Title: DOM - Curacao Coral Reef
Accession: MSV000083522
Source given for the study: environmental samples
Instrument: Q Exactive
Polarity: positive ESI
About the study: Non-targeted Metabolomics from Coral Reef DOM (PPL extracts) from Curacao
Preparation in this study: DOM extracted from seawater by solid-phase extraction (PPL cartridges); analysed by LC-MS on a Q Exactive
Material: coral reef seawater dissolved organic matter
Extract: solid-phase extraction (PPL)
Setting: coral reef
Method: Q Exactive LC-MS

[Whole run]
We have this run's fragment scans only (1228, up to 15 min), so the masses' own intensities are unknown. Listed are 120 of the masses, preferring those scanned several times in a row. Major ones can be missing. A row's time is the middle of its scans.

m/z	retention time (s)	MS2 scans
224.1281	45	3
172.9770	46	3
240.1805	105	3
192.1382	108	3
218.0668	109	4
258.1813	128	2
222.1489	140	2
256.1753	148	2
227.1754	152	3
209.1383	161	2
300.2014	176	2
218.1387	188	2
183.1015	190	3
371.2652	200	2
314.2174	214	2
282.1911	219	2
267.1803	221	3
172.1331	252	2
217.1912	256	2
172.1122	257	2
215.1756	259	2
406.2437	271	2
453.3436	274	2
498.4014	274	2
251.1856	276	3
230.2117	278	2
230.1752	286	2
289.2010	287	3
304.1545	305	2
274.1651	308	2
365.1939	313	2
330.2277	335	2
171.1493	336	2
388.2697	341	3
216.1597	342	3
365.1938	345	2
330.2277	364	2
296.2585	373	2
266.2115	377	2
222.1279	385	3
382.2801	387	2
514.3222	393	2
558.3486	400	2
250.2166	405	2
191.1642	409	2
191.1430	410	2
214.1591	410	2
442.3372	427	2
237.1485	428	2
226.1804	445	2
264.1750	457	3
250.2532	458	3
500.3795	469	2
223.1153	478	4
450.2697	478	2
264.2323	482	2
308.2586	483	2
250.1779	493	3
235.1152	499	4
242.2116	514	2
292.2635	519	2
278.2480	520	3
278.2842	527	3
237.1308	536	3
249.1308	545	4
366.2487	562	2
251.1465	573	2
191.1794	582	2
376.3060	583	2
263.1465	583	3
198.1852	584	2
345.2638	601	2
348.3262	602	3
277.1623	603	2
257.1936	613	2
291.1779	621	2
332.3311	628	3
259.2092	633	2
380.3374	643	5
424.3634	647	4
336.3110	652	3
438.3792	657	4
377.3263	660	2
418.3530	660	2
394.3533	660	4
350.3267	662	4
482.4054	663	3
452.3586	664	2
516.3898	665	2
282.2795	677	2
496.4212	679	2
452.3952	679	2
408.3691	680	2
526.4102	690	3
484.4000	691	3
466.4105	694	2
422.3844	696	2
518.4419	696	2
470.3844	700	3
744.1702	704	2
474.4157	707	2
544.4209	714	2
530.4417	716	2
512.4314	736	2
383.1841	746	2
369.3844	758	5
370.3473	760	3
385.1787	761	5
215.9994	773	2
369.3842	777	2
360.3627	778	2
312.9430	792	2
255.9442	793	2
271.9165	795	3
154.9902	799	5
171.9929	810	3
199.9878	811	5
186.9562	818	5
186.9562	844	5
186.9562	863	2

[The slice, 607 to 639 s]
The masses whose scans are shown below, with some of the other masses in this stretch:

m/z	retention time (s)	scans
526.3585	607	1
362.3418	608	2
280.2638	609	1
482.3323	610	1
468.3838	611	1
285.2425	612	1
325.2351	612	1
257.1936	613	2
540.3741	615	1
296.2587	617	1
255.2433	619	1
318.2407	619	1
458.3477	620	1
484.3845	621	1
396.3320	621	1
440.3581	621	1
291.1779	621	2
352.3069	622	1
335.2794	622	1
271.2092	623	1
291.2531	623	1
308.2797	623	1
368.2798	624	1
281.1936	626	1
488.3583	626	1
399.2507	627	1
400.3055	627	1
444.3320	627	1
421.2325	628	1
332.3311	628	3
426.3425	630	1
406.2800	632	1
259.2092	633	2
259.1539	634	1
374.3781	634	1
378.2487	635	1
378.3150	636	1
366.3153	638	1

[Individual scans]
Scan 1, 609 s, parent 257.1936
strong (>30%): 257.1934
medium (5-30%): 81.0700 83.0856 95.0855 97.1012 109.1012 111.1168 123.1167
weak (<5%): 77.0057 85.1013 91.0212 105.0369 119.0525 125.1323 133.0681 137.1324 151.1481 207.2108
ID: Composition C15H29OS+; not identified further.
Annotated peaks: 257.1934: C15H29OS+ (precursor); 207.2108: C15H27+; 151.1481: C11H19+; 137.1324: C10H17+; 133.0681: C6H13OS+; 125.1323: C9H17+; 123.1167: C9H15+; 119.0525: C5H11OS+; 111.1168: C8H15+; 109.1012: C8H13+; 105.0369: C4H9OS+; 97.1012: C7H13+; 95.0855: C7H11+; 91.0212: C3H7OS+; 85.1013: C6H13+; 83.0856: C6H11+; 81.0700: C6H9+; 77.0057: C2H5OS+

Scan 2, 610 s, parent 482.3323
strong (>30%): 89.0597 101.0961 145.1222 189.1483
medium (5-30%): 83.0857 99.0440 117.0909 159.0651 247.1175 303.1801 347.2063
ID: Likely formula C23H44O9 ([M+NH4]+, ion C23H48NO9+).
Annotated peaks: 247.1175: C11H19O6+; 189.1483: C10H21O3+; 159.0651: C7H11O4+; 145.1222: C8H17O2+; 117.0909: C6H13O2+; 101.0961: C6H13O+; 99.0440: C5H7O2+; 89.0597: C4H9O2+; 83.0857: C6H11+

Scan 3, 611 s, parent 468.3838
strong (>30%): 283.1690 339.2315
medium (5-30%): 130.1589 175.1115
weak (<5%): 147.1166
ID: Formula only (level 4): C31H49NO2, [M+H]+.
Annotated peaks: 339.2315: C23H31O2+; 283.1690: C19H23O2+; 175.1115: C12H15O+; 147.1166: C11H15+; 130.1589: C8H20N+

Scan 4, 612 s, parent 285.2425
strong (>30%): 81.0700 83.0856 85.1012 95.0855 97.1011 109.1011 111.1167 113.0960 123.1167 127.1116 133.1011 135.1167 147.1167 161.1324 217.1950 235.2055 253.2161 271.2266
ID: Likely formula C17H32O3 ([M+H]+, ion C17H33O3+).
Annotated peaks: 271.2266: C16H31O3+; 253.2161: C16H29O2+; 235.2055: C16H27O+; 217.1950: C16H25+; 147.1167: C11H15+; 135.1167: C10H15+; 133.1011: C10H13+; 127.1116: C8H15O+; 123.1167: C9H15+; 113.0960: C7H13O+; 111.1167: C8H15+; 109.1011: C8H13+; 97.1011: C7H13+; 95.0855: C7H11+; 85.1012: C6H13+; 83.0856: C6H11+; 81.0700: C6H9+

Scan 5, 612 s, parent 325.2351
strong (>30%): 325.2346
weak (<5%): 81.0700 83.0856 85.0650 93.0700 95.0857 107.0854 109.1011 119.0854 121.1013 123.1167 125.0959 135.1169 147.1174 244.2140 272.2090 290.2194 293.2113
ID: By mass alone: 125.0959 C8H13O+, 123.1167 C9H15+, 121.1013 C9H13+, 119.0854 C9H11+, 109.1011 C8H13+, 107.0854 C8H11+, 95.0857 C7H11+, 93.0700 C7H9+, 85.0650 C5H9O+, 83.0856 C6H11+, 81.0700 C6H9+. No confident formula. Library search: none.

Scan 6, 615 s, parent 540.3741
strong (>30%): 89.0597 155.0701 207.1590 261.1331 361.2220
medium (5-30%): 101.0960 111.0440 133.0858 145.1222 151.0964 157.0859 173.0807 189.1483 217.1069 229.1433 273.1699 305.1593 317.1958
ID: Likely formula C26H50O10 ([M+NH4]+, ion C26H54NO10+).
Annotated peaks: 273.1699: C14H25O5+; 261.1331: C12H21O6+; 229.1433: C12H21O4+; 217.1069: C10H17O5+; 207.1590: C10H23O4+; 189.1483: C10H21O3+; 173.0807: C8H13O4+; 157.0859: C8H13O3+; 155.0701: C8H11O3+; 151.0964: C6H15O4+; 145.1222: C8H17O2+; 133.0858: C6H13O3+; 111.0440: C6H7O2+; 101.0960: C6H13O+; 89.0597: C4H9O2+
Possible structures for C26H50O10 [M+NH4]+ (probability): 47% bis[2-[2-(2-butoxyethoxy)ethoxy]ethyl] hexanedioate, CCCCOCCOCCOCCOC(=O)CCCCC(=O)OCCOCCOCCOCCCC; 53% other

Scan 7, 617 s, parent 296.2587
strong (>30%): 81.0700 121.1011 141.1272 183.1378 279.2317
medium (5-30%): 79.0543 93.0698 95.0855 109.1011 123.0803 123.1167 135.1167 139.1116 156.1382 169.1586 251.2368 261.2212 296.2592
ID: Composition C18H34NO2+; not identified further.
Annotated peaks: 296.2592: C18H34NO2+ (precursor); 279.2317: C18H31O2+; 261.2212: C18H29O+; 251.2368: C17H31O+; 183.1378: C11H19O2+; 169.1586: C11H21O+; 156.1382: C9H18NO+; 141.1272: C9H17O+; 139.1116: C9H15O+; 135.1167: C10H15+; 123.1167: C9H15+; 123.0803: C8H11O+; 121.1011: C9H13+; 109.1011: C8H13+; 95.0855: C7H11+; 93.0698: C7H9+; 81.0700: C6H9+; 79.0543: C6H7+

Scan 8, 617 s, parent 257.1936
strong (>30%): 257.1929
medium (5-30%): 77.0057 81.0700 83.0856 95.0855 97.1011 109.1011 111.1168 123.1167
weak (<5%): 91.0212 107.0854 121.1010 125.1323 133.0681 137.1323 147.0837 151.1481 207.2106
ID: Composition C15H29OS+; not identified further.
Annotated peaks: 257.1929: C15H29OS+ (precursor); 207.2106: C15H27+; 151.1481: C11H19+; 147.0837: C7H15OS+; 137.1323: C10H17+; 133.0681: C6H13OS+; 125.1323: C9H17+; 123.1167: C9H15+; 121.1010: C9H13+; 111.1168: C8H15+; 109.1011: C8H13+; 107.0854: C8H11+; 97.1011: C7H13+; 95.0855: C7H11+; 91.0212: C3H7OS+; 83.0856: C6H11+; 81.0700: C6H9+; 77.0057: C2H5OS+

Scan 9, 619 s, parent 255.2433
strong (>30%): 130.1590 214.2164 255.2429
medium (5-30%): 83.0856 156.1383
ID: Composition C15H31N2O+; not identified further.
Annotated peaks: 255.2429: C15H31N2O+ (precursor); 214.2164: C13H28NO+; 156.1383: C9H18NO+; 130.1590: C8H20N+; 83.0856: C6H11+

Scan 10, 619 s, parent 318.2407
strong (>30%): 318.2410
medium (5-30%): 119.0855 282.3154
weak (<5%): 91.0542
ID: Composition C18H33NNaO2+; not identified further. Another ion of the same compound would help confirm this.
Annotated peaks: 318.2410: C18H33NNaO2+ (precursor); 119.0855: C9H11+; 91.0542: C7H7+

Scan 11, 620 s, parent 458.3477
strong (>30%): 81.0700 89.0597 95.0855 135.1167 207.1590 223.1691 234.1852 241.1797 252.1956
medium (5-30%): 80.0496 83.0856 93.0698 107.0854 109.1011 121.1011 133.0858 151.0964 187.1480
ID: Ion formula probably C25H48NO6+.
Annotated peaks: 252.1956: C15H26NO2+; 241.1797: C14H25O3+; 234.1852: C15H24NO+; 223.1691: C14H23O2+; 207.1590: C10H23O4+; 187.1480: C14H19+; 151.0964: C6H15O4+; 135.1167: C10H15+; 121.1011: C9H13+; 109.1011: C8H13+; 107.0854: C8H11+; 95.0855: C7H11+; 93.0698: C7H9+; 83.0856: C6H11+; 81.0700: C6H9+; 80.0496: C5H6N+

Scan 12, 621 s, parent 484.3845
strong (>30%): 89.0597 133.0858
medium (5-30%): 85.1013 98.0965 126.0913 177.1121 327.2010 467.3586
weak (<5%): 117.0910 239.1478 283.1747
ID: Composition C24H54NO8+; not identified further.
Annotated peaks: 467.3586: C24H51O8+; 327.2010: C14H31O8+; 283.1747: C12H27O7+; 177.1121: C8H17O4+; 133.0858: C6H13O3+; 117.0910: C6H13O2+; 89.0597: C4H9O2+; 85.1013: C6H13+

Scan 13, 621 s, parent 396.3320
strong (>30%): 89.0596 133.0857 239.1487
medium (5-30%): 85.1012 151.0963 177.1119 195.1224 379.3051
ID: Likely formula C20H42O6 ([M+NH4]+, ion C20H46NO6+). Class: Organooxygen compounds.
Annotated peaks: 379.3051: C20H43O6+; 239.1487: C10H23O6+; 195.1224: C8H19O5+; 177.1119: C8H17O4+; 151.0963: C6H15O4+; 133.0857: C6H13O3+; 89.0596: C4H9O2+; 85.1012: C6H13+
Possible structures for C20H42O6 [M+NH4]+ (probability): 52% 2-[2-[2-[2-(2-decoxyethoxy)ethoxy]ethoxy]ethoxy]ethanol, CCCCCCCCCCOCCOCCOCCOCCOCCO; 6% CCCCC(C)CCCCOCCOCCOCCOCCOCCO; 5% CCCCCCC(C)CCOCCOCCOCCOCCOCCO; 4% CC(C)CCCCCCCOCCOCCOCCOCCOCCO; 4% CCCCCC(C)CCCOCCOCCOCCOCCOCCO; 29% other

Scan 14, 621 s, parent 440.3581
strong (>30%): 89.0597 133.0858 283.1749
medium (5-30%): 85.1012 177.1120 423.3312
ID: Likely formula C22H46O7 ([M+NH4]+, ion C22H50NO7+).
Annotated peaks: 423.3312: C22H47O7+; 283.1749: C12H27O7+; 177.1120: C8H17O4+; 133.0858: C6H13O3+; 89.0597: C4H9O2+; 85.1012: C6H13+
Possible structures for C22H46O7 [M+NH4]+ (probability): 45% CCCCCCCCCCOCCOCCOCCOCCOCCOCCO; 6% CC(C)CCCCCCCOCCOCCOCCOCCOCCOCCO; 49% other

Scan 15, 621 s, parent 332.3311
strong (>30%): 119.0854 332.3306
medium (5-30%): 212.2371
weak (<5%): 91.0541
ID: Composition C23H42N+; not identified further.
Annotated peaks: 332.3306: C23H42N+ (precursor); 212.2371: C14H30N+; 119.0854: C9H11+; 91.0541: C7H7+

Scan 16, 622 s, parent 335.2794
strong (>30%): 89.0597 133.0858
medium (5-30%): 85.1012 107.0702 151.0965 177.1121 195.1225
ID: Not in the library, but it fragments like Tetraethyleneglycol monobutyl ether (CCCCOCCOCCOCCOCCO) offset by +84.0939 = +C6H12. Formula C18H38O5, [M+H]+. The link is tentative.
Annotated peaks: 195.1225: C8H19O5+; 151.0965: C6H15O4+; 107.0702: C4H11O3+

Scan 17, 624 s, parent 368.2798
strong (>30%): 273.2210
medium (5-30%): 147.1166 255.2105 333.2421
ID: Composition C21H38NO4+; not identified further.
Annotated peaks: 333.2421: C21H33O3+; 273.2210: C19H29O+; 255.2105: C19H27+; 147.1166: C11H15+

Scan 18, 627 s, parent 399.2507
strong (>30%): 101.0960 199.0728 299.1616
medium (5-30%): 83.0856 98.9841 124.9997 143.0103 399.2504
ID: C18H39O7P, seen as [M+H]+. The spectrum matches Tri(butoxyethyl)phosphate, CCCCOCCOP(=O)(OCCOCCCC)OCCOCCCC (MSI level 2). Stereochemistry is not determined.
Annotated peaks: 399.2504: C18H40O7P+ (precursor); 299.1616: C12H28O6P+ from *OP(=O)(OCCOCCCC)OCCOCCCC; 199.0728: C6H16O5P+; 143.0103: C2H8O5P+; 124.9997: C2H6O4P+; 101.0960: C6H13O+ from *CCOCCCC; 98.9841: H4O4P+; 83.0856: C6H11+

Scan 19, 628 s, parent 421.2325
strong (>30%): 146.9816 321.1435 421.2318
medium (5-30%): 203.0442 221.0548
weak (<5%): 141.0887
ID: Elutes with scan 18, and the two masses fit one molecule, C18H39O7P, as [M+H]+ there and [M+Na]+ here. That would make the ion C18H39NaO7P+.
Annotated peaks: 421.2318: C18H39NaO7P+ (precursor); 321.1435: C12H27NaO6P+; 221.0548: C6H15NaO5P+; 203.0442: C6H13NaO4P+; 146.9816: C2H5NaO4P+; 141.0887: C6H14NaO2+
Possible structures for C18H39O7P [M+Na]+ (probability): 17% Tri(butoxyethyl)phosphate, CCCCOCCOP(=O)(OCCOCCCC)OCCOCCCC; 83% other

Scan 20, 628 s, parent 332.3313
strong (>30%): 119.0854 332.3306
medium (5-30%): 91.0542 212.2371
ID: Composition C23H42N+; not identified further. Class: Benzene and substituted derivatives.
Annotated peaks: 332.3306: C23H42N+ (precursor); 212.2371: C14H30N+; 119.0854: C9H11+; 91.0542: C7H7+

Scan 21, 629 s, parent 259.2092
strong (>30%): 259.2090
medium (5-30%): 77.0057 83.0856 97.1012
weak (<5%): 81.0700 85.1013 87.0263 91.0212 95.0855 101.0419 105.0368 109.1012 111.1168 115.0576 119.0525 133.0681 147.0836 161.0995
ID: Likely formula C15H30OS ([M+H]+, ion C15H31OS+).
Annotated peaks: 259.2090: C15H31OS+ (precursor); 161.0995: C8H17OS+; 147.0836: C7H15OS+; 133.0681: C6H13OS+; 119.0525: C5H11OS+; 115.0576: C6H11S+; 111.1168: C8H15+; 109.1012: C8H13+; 105.0368: C4H9OS+; 101.0419: C5H9S+; 97.1012: C7H13+; 95.0855: C7H11+; 91.0212: C3H7OS+; 87.0263: C4H7S+; 85.1013: C6H13+; 83.0856: C6H11+; 81.0700: C6H9+; 77.0057: C2H5OS+

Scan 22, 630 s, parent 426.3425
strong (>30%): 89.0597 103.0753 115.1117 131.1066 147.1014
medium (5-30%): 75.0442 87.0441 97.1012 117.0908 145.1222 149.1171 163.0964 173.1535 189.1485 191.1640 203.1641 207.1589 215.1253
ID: Ion formula probably C21H48NO7+. Another ion of the same compound would help confirm this.
Annotated peaks: 207.1589: C10H23O4+; 203.1641: C11H23O3+; 191.1640: C10H23O3+; 189.1485: C10H21O3+; 173.1535: C10H21O2+; 163.0964: C7H15O4+; 149.1171: C7H17O3+; 147.1014: C7H15O3+; 145.1222: C8H17O2+; 131.1066: C7H15O2+; 117.0908: C6H13O2+; 115.1117: C7H15O+; 103.0753: C5H11O2+; 97.1012: C7H13+; 89.0597: C4H9O2+; 87.0441: C4H7O2+; 75.0442: C3H7O2+

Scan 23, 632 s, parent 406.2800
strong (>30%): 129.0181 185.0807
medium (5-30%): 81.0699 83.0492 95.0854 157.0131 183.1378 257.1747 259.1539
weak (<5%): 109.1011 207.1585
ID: Likely formula C20H36O7 ([M+NH4]+, ion C20H40NO7+).
Annotated peaks: 259.1539: C13H23O5+; 257.1747: C14H25O4+; 207.1585: C10H23O4+; 185.0807: C9H13O4+; 183.1378: C11H19O2+; 157.0131: C6H5O5+; 129.0181: C5H5O4+; 109.1011: C8H13+; 95.0854: C7H11+; 83.0492: C5H7O+; 81.0699: C6H9+
Possible structures for C20H36O7 [M+NH4]+ (probability): 28% CCCCCCOC(=O)C(O)(CC(=O)OCCCC)CC(=O)OCCCC; 15% CCCCCCOC(=O)CC(O)(CC(=O)OCCCC)C(=O)OCCCC (in silico); 4% tributyl 2-ethoxypropane-1,2,3-tricarboxylate, CCCCOC(=O)CC(CC(=O)OCCCC)(OCC)C(=O)OCCCC; 53% other

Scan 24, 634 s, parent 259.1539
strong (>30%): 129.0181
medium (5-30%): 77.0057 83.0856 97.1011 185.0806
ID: Likely formula C13H22O5 ([M+H]+, ion C13H23O5+).
Annotated peaks: 185.0806: C9H13O4+; 129.0181: C5H5O4+; 97.1011: C7H13+; 83.0856: C6H11+
Possible structures for C13H22O5 [M+H]+ (probability): 13% dibutyl 2-acetylpropanedioate, CCCCOC(=O)C(C(C)=O)C(=O)OCCCC; 4% dibutyl 3-oxopentanedioate, CCCCOC(=O)CC(=O)CC(=O)OCCCC; 83% other

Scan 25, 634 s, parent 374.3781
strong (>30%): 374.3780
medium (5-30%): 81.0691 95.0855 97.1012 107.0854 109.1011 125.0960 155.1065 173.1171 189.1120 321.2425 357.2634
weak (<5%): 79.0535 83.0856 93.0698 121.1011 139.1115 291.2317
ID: By mass alone: 173.1171 C9H17O3+, 155.1065 C9H15O2+, 139.1115 C9H15O+, 125.0960 C8H13O+, 121.1011 C9H13+, 109.1011 C8H13+, 107.0854 C8H11+, 97.1012 C7H13+, 95.0855 C7H11+, 93.0698 C7H9+, 83.0856 C6H11+. No confident formula. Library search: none.

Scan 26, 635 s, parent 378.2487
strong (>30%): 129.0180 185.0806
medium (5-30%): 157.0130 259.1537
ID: [M+NH4]+, C18H32O7, CCCCOC(=O)CC(O)(CC(=O)OCCCC)C(=O)OCCCC, Tributyl citrate [level 2] No standard was run, so an isomer is possible.
Annotated peaks: 259.1537: C13H23O5+; 185.0806: C9H13O4+; 157.0130: C6H5O5+; 129.0180: C5H5O4+

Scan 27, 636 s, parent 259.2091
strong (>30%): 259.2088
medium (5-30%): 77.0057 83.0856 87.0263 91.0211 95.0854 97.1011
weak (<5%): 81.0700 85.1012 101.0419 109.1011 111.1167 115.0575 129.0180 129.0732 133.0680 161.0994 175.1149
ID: Likely formula C15H30OS ([M+H]+, ion C15H31OS+).
Annotated peaks: 259.2088: C15H31OS+ (precursor); 175.1149: C9H19OS+; 161.0994: C8H17OS+; 133.0680: C6H13OS+; 129.0732: C7H13S+; 115.0575: C6H11S+; 111.1167: C8H15+; 109.1011: C8H13+; 101.0419: C5H9S+; 97.1011: C7H13+; 95.0854: C7H11+; 91.0211: C3H7OS+; 87.0263: C4H7S+; 85.1012: C6H13+; 83.0856: C6H11+; 81.0700: C6H9+; 77.0057: C2H5OS+

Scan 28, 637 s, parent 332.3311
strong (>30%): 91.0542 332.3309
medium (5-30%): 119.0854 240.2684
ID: Benzyl-dimethyl-tetradecylammonium, CCCCCCCCCCCCCC[N+](C)(C)Cc1ccccc1 or a close isomer (C23H42N, [M]+).
Annotated peaks: 332.3309: C23H42N+ (precursor); 240.2684: C16H34N+; 119.0854: C9H11+; 91.0542: C7H7+
Possible structures for C23H42N [M]+ (probability): 49% Benzyl-dimethyl-tetradecylammonium, CCCCCCCCCCCCCC[N+](C)(C)Cc1ccccc1; 51% other

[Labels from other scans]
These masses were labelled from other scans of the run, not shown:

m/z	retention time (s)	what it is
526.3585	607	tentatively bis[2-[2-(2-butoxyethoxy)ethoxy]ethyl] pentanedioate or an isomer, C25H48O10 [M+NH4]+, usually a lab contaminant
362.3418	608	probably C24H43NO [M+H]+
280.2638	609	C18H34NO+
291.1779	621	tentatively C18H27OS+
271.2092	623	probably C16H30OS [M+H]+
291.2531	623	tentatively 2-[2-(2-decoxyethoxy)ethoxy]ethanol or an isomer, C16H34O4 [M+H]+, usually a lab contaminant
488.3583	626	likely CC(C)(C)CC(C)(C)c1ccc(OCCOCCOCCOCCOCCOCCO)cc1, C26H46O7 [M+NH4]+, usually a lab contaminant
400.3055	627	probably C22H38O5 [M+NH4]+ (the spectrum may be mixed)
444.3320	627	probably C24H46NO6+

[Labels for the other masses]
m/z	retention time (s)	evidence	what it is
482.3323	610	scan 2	probably C23H44O9 [M+NH4]+
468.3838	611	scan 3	probably C31H49NO2 [M+H]+
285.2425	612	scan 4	probably C17H32O3 [M+H]+
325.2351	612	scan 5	unassigned
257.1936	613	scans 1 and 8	C15H29OS+
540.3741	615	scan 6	probably C26H50O10 [M+NH4]+
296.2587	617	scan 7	C18H34NO2+
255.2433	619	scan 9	C15H31N2O+
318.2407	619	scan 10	probably C18H33NNaO2+
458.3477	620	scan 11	tentatively C25H48NO6+
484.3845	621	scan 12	C24H54NO8+, in a PEG-type series, so probably a contaminant
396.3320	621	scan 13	probably C20H42O6 [M+NH4]+, in a PEG-type series, so probably a contaminant
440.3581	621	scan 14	probably C22H46O7 [M+NH4]+, in a PEG-type series, so probably a contaminant
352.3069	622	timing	probably [M+NH4]+ of the molecule that gives 335.2794 (C18H38O5)
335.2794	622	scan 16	probably C18H38O5 [M+H]+
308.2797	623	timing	probably [M+NH4]+ of the molecule that gives 291.2531 (tentatively 2-[2-(2-decoxyethoxy)ethoxy]ethanol or an isomer), usually a lab contaminant
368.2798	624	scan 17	C21H38NO4+
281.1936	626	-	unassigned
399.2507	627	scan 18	putatively Tri(butoxyethyl)phosphate, C18H39O7P [M+H]+, usually a lab contaminant
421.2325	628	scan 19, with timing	probably [M+Na]+ of the molecule that gives 399.2507 (putatively Tri(butoxyethyl)phosphate), usually a lab contaminant
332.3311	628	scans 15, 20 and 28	Benzyl-dimethyl-tetradecylammonium or an isomer, C23H42N [M]+, usually a lab contaminant
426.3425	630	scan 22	tentatively C21H48NO7+
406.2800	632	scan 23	probably C20H36O7 [M+NH4]+
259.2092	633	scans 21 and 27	probably C15H30OS [M+H]+
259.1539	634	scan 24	probably C13H22O5 [M+H]+
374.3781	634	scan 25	unassigned
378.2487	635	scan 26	putatively Tributyl citrate, C18H32O7 [M+NH4]+, usually a lab contaminant
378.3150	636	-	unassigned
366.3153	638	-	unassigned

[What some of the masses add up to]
- At 622 s, 2 masses probably come from one molecule, C18H38O5: 335.2794 [M+H]+ and 352.3069 [M+NH4]+.
- At 623 s, 2 masses probably come from one molecule, tentatively 2-[2-(2-decoxyethoxy)ethoxy]ethanol or an isomer (C16H34O4), usually a lab contaminant: 291.2531 [M+H]+ and 308.2797 [M+NH4]+.
- At 627 s, 2 masses probably come from one molecule, putatively Tri(butoxyethyl)phosphate (C18H39O7P), usually a lab contaminant: 399.2507 [M+H]+ and 421.2325 [M+Na]+.